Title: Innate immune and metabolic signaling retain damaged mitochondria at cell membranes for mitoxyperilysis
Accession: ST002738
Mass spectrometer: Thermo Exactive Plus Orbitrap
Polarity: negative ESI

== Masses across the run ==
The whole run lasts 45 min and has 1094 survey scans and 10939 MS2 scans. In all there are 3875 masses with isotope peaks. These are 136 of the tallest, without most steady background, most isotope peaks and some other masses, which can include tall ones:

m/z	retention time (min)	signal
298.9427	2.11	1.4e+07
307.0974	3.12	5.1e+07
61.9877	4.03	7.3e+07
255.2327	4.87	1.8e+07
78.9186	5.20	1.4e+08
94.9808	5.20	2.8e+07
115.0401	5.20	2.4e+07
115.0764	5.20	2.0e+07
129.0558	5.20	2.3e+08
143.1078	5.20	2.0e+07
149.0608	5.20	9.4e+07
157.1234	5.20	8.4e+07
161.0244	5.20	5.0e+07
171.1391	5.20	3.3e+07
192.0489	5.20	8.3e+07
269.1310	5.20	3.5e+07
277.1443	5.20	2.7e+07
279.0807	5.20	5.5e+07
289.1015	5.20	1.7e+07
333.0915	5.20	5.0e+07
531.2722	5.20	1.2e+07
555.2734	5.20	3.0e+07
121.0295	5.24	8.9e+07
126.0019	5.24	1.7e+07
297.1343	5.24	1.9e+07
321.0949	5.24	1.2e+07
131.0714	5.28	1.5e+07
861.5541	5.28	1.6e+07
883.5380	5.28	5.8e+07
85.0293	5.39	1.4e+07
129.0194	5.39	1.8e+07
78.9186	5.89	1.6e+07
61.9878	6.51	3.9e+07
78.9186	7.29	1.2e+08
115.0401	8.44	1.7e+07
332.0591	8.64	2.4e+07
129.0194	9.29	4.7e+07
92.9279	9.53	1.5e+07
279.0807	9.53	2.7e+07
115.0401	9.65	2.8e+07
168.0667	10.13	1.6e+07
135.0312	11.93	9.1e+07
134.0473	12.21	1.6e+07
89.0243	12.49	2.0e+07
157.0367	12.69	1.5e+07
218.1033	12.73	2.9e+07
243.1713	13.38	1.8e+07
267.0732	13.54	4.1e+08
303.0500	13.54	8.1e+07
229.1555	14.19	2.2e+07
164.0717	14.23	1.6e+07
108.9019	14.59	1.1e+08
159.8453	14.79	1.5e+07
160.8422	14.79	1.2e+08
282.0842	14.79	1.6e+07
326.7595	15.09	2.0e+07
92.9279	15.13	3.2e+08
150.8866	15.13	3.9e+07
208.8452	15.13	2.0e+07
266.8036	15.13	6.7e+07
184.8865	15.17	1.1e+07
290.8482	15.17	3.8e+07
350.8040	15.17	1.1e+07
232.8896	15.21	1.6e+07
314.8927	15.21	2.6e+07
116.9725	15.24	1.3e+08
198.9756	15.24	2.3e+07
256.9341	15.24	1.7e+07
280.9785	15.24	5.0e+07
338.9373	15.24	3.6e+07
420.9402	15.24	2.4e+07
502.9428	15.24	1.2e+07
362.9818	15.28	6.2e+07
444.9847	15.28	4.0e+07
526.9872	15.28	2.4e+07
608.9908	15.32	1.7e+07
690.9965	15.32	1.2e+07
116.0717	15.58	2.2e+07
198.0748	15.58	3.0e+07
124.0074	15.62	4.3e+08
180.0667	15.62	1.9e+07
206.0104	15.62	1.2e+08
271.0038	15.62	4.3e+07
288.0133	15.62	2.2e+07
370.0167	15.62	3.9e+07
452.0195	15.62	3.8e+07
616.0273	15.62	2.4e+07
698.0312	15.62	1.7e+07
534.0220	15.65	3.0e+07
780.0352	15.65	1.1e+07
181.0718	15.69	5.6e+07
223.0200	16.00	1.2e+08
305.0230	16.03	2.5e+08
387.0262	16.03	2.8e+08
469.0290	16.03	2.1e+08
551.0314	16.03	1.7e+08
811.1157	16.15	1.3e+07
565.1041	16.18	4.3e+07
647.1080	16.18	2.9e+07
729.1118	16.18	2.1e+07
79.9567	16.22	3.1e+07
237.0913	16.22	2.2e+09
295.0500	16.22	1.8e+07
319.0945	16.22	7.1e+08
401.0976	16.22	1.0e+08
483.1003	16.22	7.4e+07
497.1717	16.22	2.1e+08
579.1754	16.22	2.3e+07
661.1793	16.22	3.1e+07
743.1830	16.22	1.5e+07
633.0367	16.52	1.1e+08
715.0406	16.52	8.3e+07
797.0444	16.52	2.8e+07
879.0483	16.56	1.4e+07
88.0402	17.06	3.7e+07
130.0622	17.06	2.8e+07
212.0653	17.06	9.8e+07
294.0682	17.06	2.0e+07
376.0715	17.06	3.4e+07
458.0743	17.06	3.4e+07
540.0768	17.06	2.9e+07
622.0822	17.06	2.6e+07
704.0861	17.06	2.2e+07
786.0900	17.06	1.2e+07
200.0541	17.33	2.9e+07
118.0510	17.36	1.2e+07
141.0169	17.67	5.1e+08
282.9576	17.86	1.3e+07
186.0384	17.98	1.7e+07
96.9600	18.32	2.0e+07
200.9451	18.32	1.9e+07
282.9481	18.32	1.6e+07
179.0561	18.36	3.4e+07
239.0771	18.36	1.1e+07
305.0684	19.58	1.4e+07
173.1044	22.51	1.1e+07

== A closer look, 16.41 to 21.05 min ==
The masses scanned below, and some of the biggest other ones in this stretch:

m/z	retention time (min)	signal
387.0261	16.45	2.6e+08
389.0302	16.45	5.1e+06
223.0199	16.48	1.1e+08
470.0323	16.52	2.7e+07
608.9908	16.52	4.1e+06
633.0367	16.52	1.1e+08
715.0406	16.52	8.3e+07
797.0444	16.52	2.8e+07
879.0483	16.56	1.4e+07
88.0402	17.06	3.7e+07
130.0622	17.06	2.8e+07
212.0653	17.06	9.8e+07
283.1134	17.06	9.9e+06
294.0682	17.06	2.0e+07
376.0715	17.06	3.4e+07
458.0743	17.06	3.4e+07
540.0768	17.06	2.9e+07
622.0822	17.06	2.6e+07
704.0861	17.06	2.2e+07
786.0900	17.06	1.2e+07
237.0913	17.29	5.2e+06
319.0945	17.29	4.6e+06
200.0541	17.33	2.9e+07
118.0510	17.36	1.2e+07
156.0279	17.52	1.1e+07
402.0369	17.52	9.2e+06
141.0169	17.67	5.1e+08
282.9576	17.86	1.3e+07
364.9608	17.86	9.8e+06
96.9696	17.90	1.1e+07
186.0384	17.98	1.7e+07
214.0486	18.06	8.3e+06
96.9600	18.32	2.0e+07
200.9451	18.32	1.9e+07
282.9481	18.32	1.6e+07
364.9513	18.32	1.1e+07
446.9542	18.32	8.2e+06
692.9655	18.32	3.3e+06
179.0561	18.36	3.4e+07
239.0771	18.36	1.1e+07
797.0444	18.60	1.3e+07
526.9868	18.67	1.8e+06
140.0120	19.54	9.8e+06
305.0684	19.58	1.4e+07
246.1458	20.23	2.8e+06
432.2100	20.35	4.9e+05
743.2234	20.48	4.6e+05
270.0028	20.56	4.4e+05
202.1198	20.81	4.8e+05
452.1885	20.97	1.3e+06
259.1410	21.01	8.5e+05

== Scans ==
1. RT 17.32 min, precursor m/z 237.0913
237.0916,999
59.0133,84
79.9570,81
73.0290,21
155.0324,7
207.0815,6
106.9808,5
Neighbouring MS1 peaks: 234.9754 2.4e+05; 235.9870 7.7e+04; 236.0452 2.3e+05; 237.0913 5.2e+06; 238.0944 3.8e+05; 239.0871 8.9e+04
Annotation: [M-H]- of C8H18N2O4S, probably 4-(2-Hydroxyethyl)-1-piperazineethanesulfonic acid, O=S(=O)(O)CCN1CCN(CCO)CC1. Class: Diazinanes.
Chance of each structure for C8H18N2O4S [M-H]-:
- 4-(2-Hydroxyethyl)-1-piperazineethanesulfonic acid, O=S(=O)(O)CCN1CCN(CCO)CC1: 88%
- something else: 12%
Annotated peaks:
- 59.0133 C2H3O2- (C6H14N2O2S lost)
- 73.0290 C3H5O2- (C5H12N2O2S lost)
- 106.9808 C2H3O3S- (C6H14N2O lost)
- 207.0815 C7H15N2O3S- (CH2O lost)
- 237.0916 C8H17N2O4S- precursor

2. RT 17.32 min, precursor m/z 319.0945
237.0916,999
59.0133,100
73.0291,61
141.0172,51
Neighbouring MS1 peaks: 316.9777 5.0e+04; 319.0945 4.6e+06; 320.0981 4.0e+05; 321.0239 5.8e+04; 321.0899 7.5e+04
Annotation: Comes out with scan 1, and the two masses fit one molecule, C8H18N2O4S, as [M-H]- there and [M-H+CH3COONa]- here. From this scan alone: Low-mass fragments fit 73.0291 C3H5O2-, 59.0133 C2H3O2-. Formula: undetermined. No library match.

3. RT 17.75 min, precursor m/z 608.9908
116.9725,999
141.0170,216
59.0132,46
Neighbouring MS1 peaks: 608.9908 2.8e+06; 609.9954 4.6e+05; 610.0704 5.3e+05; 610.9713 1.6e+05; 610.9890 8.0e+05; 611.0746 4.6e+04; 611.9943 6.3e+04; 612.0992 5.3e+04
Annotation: Likely inorganic or metal-containing ion.

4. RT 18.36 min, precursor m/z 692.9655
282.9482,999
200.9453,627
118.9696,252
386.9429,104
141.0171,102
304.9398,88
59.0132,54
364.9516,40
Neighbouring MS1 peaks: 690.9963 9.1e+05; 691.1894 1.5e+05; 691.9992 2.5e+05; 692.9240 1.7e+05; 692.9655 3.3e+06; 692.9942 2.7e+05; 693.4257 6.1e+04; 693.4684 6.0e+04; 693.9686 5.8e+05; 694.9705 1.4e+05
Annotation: Likely inorganic or metal-containing ion.

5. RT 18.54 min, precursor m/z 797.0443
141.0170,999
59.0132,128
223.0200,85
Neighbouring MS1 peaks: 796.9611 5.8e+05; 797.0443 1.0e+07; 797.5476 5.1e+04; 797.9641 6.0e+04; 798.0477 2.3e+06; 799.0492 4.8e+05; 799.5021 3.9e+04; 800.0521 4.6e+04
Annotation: Probably not a sample metabolite as such: salt cluster ion, C20H30O20Na9-.

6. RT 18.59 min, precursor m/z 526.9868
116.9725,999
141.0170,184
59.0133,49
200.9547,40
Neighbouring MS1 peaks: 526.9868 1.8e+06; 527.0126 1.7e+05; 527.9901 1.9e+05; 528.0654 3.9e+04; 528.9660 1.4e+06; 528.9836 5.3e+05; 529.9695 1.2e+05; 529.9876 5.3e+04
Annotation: Likely inorganic or metal-containing ion.

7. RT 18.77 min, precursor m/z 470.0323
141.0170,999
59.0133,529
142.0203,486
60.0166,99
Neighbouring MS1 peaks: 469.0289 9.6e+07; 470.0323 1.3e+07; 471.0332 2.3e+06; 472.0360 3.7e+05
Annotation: Probably not a sample metabolite as such: magnesium adduct ion, MgC18H15O12Na-.

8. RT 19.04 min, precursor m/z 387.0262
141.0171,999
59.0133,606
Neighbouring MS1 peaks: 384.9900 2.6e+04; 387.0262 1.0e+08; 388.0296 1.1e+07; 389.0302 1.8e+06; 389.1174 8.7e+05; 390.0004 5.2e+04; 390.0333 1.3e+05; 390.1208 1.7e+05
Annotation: Probably not a sample metabolite as such: salt cluster ion, C10H15O10Na4-.

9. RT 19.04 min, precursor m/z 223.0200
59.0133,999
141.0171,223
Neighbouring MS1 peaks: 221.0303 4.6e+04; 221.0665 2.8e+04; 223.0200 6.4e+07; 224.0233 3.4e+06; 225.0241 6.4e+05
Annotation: Probably not a sample metabolite as such: salt cluster ion, C6H9O6Na2-.

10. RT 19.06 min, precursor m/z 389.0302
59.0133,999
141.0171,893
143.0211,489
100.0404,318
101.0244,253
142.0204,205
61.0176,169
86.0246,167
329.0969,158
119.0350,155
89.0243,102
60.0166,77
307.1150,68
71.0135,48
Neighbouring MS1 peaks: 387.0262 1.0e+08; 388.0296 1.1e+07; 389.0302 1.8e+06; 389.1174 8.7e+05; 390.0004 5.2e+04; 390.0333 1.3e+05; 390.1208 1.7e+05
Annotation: Low-mass fragments fit 101.0244 C4H5O3-, 100.0404 C4H6NO2-, 89.0243 C3H5O3-, 86.0246 C3H4NO2-, 59.0133 C2H3O2-. Formula: undetermined. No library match.

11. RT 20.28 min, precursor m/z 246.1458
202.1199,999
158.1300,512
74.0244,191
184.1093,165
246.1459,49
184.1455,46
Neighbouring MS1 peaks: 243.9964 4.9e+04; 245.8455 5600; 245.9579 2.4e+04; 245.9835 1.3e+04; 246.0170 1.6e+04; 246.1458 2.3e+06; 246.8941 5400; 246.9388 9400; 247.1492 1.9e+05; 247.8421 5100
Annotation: Likely Lysyl threonine, CC(O)C(NC(=O)C(N)CCCCN)C(=O)O or a close isomer (C10H21N3O4, [M-H]-).
Annotated peaks:
- 74.0244 C2H4NO2- (C8H16N2O2 lost)
- 158.1300 C7H16N3O- (C3H4O3 lost)
- 184.1093 C8H14N3O2- (C2H6O2 lost)
- 184.1455 C9H18N3O- (CH2O3 lost)
- 202.1199 C8H16N3O3- (C2H4O lost)
- 246.1459 C10H20N3O4- precursor

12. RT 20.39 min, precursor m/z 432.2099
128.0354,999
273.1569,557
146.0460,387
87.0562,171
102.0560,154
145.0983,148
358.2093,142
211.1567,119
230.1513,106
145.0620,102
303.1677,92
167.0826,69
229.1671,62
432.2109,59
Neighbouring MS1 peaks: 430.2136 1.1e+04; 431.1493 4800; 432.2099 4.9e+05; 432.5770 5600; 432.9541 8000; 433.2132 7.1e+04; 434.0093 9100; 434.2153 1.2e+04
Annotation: Losses from the precursor: C2H2O3 to 358.2093. Low-mass fragments fit 167.0826 C8H11N2O2-, 146.0460 C5H8NO4-, 145.0983 C6H13N2O2-, 145.0620 C5H9N2O3-, 128.0354 C5H6NO3-, 102.0560 C4H8NO2-, 87.0562 C3H7N2O-. Formula: undetermined. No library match.

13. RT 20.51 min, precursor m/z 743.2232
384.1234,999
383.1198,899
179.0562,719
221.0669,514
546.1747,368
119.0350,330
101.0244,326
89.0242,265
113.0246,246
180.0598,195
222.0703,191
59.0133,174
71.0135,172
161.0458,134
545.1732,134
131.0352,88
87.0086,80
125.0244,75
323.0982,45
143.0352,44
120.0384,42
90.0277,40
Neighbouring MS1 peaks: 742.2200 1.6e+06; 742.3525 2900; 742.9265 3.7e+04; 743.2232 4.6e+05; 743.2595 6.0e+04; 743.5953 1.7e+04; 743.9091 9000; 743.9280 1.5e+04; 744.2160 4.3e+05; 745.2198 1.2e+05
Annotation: Low-mass fragments fit 131.0352 C5H7O4-, 125.0244 C6H5O3-, 113.0246 C5H5O3-, 101.0244 C4H5O3-, 89.0242 C3H5O3-, 87.0086 C3H3O3-, 71.0135 C3H3O2-, 59.0133 C2H3O2-. Formula: undetermined. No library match.

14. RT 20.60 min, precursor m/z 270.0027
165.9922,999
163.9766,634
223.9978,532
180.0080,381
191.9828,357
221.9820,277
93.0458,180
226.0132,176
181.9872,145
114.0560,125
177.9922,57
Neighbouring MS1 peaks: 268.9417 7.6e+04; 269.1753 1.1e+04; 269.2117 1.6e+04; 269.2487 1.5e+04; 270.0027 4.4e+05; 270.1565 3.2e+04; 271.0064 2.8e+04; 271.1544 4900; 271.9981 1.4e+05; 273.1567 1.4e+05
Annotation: Losses from the precursor: CO2 to 226.0132, CH2O2 to 223.9978. Low-mass fragments fit 114.0560 C5H8NO2-, 93.0458 C5H5N2-. Tentative formulas, best first: C7H13NO4PS2-, score 0.09. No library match.

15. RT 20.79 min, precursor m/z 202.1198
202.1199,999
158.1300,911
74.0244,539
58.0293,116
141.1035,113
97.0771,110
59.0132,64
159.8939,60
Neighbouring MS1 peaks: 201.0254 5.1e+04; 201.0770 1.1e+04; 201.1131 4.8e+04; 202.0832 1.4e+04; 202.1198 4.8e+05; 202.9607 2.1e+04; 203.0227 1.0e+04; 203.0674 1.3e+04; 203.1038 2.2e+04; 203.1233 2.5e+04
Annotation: Ion C8H16N3O3-, likely [M-H]- of C8H17N3O3; structure open. Class: Carboxylic acids and derivatives.
Chance of each structure for C8H17N3O3 [M-H]-:
- lysylglycine, NCCCCC(N)C(=O)NCC(=O)O: 43%
- something else: 57%
Annotated peaks:
- 58.0293 C2H4NO- (C6H12N2O2 lost)
- 59.0132 C2H3O2- (C6H13N3O lost)
- 74.0244 C2H4NO2- (C6H12N2O lost)
- 97.0771 C5H9N2- (C3H7NO3 lost)
- 141.1035 C7H13N2O- (CH3NO2 lost)
- 158.1300 C7H16N3O- (CO2 lost)
- 202.1199 C8H16N3O3- precursor

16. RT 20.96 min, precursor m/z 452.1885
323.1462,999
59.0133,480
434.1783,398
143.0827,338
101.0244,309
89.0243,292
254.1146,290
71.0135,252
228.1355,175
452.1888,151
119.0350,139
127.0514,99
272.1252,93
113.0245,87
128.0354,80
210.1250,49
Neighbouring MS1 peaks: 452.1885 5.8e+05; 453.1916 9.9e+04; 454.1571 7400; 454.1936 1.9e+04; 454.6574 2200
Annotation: Ion C17H30N3O11-, likely [M-H]- of C17H31N3O11; structure open.
Annotated peaks:
- 59.0133 C2H3O2-
- 71.0135 C3H3O2-
- 89.0243 C3H5O3-
- 101.0244 C4H5O3-
- 113.0245 C5H5O3-
- 119.0350 C4H7O4-
- 127.0514 C5H7N2O2-
- 128.0354 C5H6NO3-
- 143.0827 C6H11N2O2-
- 210.1250 C10H16N3O2-
- 228.1355 C10H18N3O3-
- 254.1146 C11H16N3O4- (C6H14O7 lost)
- 272.1252 C11H18N3O5- (C6H12O6 lost)
- 323.1462 C12H23N2O8- (C5H7NO3 lost)
- 434.1783 C17H28N3O10- (H2O lost)
- 452.1888 C17H30N3O11- precursor

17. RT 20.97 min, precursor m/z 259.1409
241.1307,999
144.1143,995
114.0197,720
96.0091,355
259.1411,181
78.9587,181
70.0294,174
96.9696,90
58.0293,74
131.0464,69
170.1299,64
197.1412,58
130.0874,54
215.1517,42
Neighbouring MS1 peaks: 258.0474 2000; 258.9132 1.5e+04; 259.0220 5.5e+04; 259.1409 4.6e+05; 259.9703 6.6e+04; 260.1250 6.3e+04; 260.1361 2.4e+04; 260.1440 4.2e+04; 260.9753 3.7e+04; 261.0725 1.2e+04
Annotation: The ion is C10H19N4O4-. Class: Carboxylic acids and derivatives.
Annotated peaks:
- 58.0293 C2H4NO-
- 70.0294 C3H4NO- (C7H15N3O3 lost)
- 96.0091 C4H2NO2- (C6H17N3O2 lost)
- 114.0197 C4H4NO3- (C6H15N3O lost)
- 130.0874 C6H12NO2- (C4H7N3O2 lost)
- 131.0464 C4H7N2O3- (C6H12N2O lost)
- 144.1143 C6H14N3O- (C4H5NO3 lost)
- 170.1299 C8H16N3O- (C2H3NO3 lost)
- 197.1412 C9H17N4O- (CH2O3 lost)
- 215.1517 C9H19N4O2- (CO2 lost)
- 241.1307 C10H17N4O3- (H2O lost)
- 259.1411 C10H19N4O4- precursor

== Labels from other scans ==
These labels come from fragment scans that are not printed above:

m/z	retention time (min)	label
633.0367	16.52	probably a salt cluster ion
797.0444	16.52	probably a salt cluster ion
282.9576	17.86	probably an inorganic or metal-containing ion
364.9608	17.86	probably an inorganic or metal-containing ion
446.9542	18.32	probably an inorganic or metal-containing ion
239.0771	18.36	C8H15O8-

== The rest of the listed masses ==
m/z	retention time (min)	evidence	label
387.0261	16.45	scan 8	probably a salt cluster ion
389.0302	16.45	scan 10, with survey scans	probably an isotope peak of 387.0261
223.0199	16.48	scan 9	probably a salt cluster ion
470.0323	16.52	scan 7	probably a magnesium adduct ion
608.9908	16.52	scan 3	probably an inorganic or metal-containing ion
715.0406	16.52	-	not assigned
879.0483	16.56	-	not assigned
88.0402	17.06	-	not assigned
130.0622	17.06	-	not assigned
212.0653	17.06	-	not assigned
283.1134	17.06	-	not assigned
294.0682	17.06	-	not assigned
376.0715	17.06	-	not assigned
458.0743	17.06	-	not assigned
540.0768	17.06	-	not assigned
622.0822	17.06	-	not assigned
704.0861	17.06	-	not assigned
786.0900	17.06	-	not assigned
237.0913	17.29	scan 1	likely 4-(2-Hydroxyethyl)-1-piperazineethanesulfonic acid, C8H18N2O4S [M-H]-, usually a lab contaminant
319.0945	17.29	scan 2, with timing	probably [M-H+CH3COONa]- of the molecule that gives 237.0913 (C8H18N2O4S), usually a lab contaminant
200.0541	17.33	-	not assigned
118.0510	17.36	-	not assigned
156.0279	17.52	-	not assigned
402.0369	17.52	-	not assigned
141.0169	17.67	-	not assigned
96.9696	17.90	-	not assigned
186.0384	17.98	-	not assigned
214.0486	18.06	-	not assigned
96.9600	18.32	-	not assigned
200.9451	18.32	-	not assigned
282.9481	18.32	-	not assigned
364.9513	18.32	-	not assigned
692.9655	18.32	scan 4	probably an inorganic or metal-containing ion
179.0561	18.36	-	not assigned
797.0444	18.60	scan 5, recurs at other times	probably a salt cluster ion (perhaps background, or a peak's tail)
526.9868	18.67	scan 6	probably an inorganic or metal-containing ion
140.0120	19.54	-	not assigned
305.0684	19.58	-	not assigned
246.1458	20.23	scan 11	likely Lysyl threonine or an isomer, C10H21N3O4 [M-H]-
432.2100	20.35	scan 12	not assigned
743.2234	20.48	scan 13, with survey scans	probably an isotope peak of 742.2200
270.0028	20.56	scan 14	not assigned
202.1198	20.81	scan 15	probably C8H17N3O3 [M-H]-
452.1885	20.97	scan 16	probably C17H31N3O11 [M-H]-
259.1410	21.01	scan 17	C10H19N4O4-

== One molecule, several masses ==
- At 17.29 min, 2 masses probably come from one molecule, likely 4-(2-Hydroxyethyl)-1-piperazineethanesulfonic acid (C8H18N2O4S), usually a lab contaminant: 237.0913 [M-H]- and 319.0945 [M-H+CH3COONa]-.